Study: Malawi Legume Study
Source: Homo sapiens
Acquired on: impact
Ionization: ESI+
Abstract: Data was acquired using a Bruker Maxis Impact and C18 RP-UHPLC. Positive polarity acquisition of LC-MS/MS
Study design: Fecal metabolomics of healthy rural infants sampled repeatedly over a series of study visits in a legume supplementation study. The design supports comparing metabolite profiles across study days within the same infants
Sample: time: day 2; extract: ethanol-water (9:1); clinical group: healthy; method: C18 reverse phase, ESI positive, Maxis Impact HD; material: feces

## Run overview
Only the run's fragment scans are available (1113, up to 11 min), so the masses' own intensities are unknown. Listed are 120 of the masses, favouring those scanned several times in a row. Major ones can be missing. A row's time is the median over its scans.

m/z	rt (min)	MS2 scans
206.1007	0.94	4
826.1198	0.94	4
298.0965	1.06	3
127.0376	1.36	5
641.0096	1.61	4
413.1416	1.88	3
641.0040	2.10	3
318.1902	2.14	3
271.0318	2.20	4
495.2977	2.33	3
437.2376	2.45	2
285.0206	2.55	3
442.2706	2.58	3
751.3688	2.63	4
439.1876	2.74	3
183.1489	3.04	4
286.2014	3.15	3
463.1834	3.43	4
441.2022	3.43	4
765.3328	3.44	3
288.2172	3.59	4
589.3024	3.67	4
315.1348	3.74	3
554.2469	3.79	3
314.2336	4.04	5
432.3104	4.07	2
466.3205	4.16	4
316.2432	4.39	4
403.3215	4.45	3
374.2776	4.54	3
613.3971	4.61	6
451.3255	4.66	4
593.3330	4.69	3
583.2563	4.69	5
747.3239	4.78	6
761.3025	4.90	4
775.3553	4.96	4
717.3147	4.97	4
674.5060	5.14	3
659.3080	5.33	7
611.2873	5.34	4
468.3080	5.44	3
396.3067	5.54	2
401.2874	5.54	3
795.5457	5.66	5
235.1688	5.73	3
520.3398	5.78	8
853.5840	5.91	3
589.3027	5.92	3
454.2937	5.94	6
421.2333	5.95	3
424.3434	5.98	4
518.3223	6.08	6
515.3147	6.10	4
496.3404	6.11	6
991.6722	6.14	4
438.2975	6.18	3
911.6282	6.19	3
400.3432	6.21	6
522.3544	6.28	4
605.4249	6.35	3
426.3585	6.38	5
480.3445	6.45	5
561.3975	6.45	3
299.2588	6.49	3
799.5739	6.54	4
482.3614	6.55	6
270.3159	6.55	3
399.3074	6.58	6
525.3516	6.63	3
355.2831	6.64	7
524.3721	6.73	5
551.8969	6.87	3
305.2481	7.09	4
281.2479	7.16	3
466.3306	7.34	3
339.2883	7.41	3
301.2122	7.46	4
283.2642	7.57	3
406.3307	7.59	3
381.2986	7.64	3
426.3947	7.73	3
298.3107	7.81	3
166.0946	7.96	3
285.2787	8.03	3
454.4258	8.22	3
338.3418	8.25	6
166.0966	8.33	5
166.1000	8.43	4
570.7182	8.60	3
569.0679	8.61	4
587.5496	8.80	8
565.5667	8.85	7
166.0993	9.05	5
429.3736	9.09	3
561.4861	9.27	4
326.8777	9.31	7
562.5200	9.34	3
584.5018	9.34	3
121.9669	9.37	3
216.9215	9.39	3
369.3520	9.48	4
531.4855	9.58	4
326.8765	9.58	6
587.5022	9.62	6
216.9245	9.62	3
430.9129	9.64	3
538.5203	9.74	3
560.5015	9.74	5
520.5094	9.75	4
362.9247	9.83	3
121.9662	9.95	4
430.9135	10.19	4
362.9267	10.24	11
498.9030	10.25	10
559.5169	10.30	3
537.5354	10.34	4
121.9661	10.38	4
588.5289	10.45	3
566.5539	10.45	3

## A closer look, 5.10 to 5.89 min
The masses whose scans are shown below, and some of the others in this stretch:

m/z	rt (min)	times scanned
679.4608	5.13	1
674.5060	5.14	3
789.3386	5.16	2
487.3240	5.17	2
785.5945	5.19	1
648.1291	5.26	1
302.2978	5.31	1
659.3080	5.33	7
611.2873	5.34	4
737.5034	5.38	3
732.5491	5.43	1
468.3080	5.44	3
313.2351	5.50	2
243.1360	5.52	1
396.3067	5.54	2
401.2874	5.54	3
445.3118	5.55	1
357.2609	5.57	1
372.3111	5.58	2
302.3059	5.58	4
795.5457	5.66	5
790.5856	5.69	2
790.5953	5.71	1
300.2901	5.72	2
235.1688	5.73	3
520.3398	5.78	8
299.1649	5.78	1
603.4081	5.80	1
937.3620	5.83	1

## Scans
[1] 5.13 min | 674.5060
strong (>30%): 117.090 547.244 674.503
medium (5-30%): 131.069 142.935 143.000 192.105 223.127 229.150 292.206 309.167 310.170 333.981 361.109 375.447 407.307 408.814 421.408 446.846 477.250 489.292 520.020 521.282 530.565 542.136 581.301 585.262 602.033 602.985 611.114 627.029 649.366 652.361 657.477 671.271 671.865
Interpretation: Ion formula probably C33H72NO12+. A better scan would help confirm this. Some main peaks are unassigned, so the spectrum may be mixed.

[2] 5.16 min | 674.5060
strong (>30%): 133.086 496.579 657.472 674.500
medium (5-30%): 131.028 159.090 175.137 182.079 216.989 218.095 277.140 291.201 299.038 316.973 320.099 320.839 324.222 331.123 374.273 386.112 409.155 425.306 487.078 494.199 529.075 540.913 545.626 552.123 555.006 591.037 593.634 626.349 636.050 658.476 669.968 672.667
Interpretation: Ion formula probably C33H72NO12+. A better scan would help confirm this. Some main peaks are unassigned, so the spectrum may be mixed.

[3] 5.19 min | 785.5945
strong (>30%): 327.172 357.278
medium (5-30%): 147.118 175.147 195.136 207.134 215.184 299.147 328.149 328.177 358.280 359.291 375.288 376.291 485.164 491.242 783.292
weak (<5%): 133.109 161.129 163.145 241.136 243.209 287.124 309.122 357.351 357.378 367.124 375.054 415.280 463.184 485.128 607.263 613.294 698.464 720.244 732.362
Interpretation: Ion formula C48H81O8+; adduct and structure open. Confidence 0.98.
Assigned peaks:
375.288 C24H39O3+
357.351 C26H45+
357.278 C24H37O2+
299.147 C15H23O6+
243.209 C18H27+
175.147 C13H19+
147.118 C11H15+

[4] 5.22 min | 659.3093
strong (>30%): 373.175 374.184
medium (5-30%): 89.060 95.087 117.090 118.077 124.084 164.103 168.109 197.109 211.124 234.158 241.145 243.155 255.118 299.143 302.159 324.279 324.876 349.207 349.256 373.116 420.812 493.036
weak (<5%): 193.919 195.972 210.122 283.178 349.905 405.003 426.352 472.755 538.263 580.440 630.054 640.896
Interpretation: By mass alone: 95.087 C7H11+, 89.060 C4H9O2+.

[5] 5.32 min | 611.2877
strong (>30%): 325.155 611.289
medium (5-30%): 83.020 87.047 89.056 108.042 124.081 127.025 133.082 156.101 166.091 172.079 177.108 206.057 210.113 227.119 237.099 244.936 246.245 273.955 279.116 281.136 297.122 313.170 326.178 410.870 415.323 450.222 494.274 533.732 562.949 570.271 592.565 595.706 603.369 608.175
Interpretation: Ion formula probably C35H39N4O6+. A better scan would help confirm this.

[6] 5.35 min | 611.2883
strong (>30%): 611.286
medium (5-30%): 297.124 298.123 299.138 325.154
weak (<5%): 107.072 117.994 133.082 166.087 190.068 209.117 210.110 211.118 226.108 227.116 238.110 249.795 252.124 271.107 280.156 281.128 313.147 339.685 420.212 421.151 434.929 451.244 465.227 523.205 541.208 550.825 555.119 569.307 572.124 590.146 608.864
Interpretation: Ion formula probably C35H39N4O6+. A better scan would help confirm this. Confidence 0.81.
Assigned peaks:
611.286 C35H39N4O6+ precursor
541.208 C30H29N4O6+
421.151 C22H21N4O5+
420.212 C21H30N3O6+
325.154 C19H21N2O3+
299.138 C17H19N2O3+
298.123 C21H16NO+
297.124 C17H17N2O3+
281.128 C17H17N2O2+
280.156 C15H22NO4+
271.107 C15H15N2O3+
252.124 C13H18NO4+
227.116 C14H15N2O+
226.108 C11H16NO4+
209.117 C12H17O3+
166.087 C9H12NO2+

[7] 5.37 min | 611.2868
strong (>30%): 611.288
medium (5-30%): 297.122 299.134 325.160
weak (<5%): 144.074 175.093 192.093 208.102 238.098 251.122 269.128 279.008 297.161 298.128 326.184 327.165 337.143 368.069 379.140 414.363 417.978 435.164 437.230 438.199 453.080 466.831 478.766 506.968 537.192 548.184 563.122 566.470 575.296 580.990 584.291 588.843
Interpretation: Ion formula probably C35H39N4O6+. Confidence 0.55.
Assigned peaks:
611.288 C35H39N4O6+ precursor
435.164 C23H23N4O5+
379.140 C20H19N4O4+
325.160 C24H21O+
299.134 C12H19N4O5+
297.161 C18H21N2O2+
297.122 C17H17N2O3+
269.128 C16H17N2O2+
251.122 C9H19N2O6+
238.098 C14H12N3O+

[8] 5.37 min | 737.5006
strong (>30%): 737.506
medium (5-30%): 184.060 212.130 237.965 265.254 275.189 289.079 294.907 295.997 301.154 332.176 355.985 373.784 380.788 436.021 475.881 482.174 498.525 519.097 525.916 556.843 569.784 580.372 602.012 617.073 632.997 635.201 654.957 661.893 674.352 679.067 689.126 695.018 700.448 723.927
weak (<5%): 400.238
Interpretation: Ion formula C36H74NaO13+; adduct and structure open. Another ion of the same compound would help confirm this.

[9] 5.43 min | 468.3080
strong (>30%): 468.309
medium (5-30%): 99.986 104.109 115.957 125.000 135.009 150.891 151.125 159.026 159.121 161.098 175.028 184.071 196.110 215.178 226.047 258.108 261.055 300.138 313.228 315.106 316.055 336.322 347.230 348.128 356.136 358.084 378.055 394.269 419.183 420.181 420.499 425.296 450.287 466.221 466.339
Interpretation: Ion formula probably C22H47NO7P+.

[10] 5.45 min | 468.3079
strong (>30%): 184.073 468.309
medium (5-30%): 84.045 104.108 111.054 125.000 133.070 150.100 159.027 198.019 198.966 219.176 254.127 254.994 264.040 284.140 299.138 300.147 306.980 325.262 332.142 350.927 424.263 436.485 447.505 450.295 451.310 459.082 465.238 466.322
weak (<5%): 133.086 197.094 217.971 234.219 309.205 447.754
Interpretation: Lipid: LPC 14:0 (C22H46NO7P, [M+H]+).
Assigned peaks:
468.309 C22H47NO7P+ precursor
450.295 C22H45NO6P+
197.094 C7H18O4P+
184.073 C5H15NO4P+
133.086 C6H13O3+
125.000 C2H6O4P+
104.108 C5H14NO+
84.045 C4H6NO+

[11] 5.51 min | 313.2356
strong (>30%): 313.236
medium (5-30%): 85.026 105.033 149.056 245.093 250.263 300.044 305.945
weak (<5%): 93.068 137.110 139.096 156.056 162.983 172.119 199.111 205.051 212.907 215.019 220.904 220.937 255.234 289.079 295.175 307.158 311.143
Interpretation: Ion formula probably C18H33O4+. A better scan would help confirm this.

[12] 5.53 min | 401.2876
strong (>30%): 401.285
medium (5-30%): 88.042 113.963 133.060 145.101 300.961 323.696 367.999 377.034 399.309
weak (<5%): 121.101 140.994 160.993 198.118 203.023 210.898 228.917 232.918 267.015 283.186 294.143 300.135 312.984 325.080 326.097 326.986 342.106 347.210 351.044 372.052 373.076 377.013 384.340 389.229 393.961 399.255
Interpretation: By mass alone: 145.101 C11H13+, 121.101 C9H13+.

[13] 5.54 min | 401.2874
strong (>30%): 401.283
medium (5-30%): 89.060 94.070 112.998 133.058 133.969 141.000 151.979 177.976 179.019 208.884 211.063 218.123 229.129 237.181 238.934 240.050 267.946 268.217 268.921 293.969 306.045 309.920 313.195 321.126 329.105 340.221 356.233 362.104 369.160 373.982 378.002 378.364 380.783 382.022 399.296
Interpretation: By mass alone: 89.060 C4H9O2+. Possible markers: 89.060 (polyethylene glycol unit).

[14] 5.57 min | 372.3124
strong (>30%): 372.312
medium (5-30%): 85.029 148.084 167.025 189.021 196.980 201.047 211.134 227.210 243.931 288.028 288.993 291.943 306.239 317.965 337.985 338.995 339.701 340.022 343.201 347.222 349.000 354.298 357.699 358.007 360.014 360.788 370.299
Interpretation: Ion formula probably C21H42NO4+.

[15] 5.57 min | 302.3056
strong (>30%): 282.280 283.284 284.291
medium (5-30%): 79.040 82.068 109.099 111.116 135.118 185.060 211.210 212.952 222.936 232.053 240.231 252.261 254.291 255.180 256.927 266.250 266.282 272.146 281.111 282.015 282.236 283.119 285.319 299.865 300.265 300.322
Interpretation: By mass alone: 79.040 C2H7O3+.

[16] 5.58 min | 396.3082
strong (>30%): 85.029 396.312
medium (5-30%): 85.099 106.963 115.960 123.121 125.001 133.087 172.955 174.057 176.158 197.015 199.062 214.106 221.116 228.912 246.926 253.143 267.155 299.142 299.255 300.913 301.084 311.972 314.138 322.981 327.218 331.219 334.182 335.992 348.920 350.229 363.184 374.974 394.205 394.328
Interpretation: Ion formula probably C23H42NO4+. A better scan would help confirm this.

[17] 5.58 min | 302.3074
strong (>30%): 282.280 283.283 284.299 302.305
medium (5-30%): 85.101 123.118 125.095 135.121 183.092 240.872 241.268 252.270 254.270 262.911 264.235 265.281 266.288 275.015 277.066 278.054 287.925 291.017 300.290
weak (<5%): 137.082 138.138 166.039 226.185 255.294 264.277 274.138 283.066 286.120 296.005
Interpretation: Ion formula probably C18H40NO2+.

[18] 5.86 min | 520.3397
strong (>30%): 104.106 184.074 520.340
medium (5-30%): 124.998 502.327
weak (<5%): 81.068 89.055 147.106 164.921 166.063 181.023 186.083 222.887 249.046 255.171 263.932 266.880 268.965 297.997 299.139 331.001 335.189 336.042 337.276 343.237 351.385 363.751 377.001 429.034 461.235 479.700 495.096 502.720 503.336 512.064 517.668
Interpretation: Lipid: LPC 18:2 (C26H50NO7P, [M+H]+).
Assigned peaks:
520.340 C26H51NO7P+ precursor
502.327 C26H49NO6P+
184.074 C5H15NO4P+
104.106 C5H14NO+

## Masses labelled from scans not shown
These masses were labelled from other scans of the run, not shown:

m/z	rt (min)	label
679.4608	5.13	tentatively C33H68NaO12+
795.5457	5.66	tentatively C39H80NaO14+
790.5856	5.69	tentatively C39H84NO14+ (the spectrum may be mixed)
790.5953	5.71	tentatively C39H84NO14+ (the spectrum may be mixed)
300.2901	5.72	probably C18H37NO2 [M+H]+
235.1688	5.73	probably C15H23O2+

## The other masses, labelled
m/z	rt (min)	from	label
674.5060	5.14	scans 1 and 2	tentatively C33H72NO12+ (the spectrum may be mixed)
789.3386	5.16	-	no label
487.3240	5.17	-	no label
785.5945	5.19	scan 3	C48H81O8+
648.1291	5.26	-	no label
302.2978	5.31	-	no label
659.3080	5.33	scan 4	no label
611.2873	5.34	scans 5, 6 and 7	tentatively C35H39N4O6+
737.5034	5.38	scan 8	probably C36H74NaO13+
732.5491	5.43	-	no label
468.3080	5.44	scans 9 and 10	LPC 14:0, C22H46NO7P [M+H]+
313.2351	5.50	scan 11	tentatively C18H33O4+
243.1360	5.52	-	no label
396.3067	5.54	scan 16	tentatively C23H42NO4+
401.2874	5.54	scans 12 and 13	no label
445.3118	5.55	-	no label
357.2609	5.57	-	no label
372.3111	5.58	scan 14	tentatively C21H42NO4+
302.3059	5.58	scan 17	tentatively C18H40NO2+
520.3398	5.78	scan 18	LPC 18:2, C26H50NO7P [M+H]+
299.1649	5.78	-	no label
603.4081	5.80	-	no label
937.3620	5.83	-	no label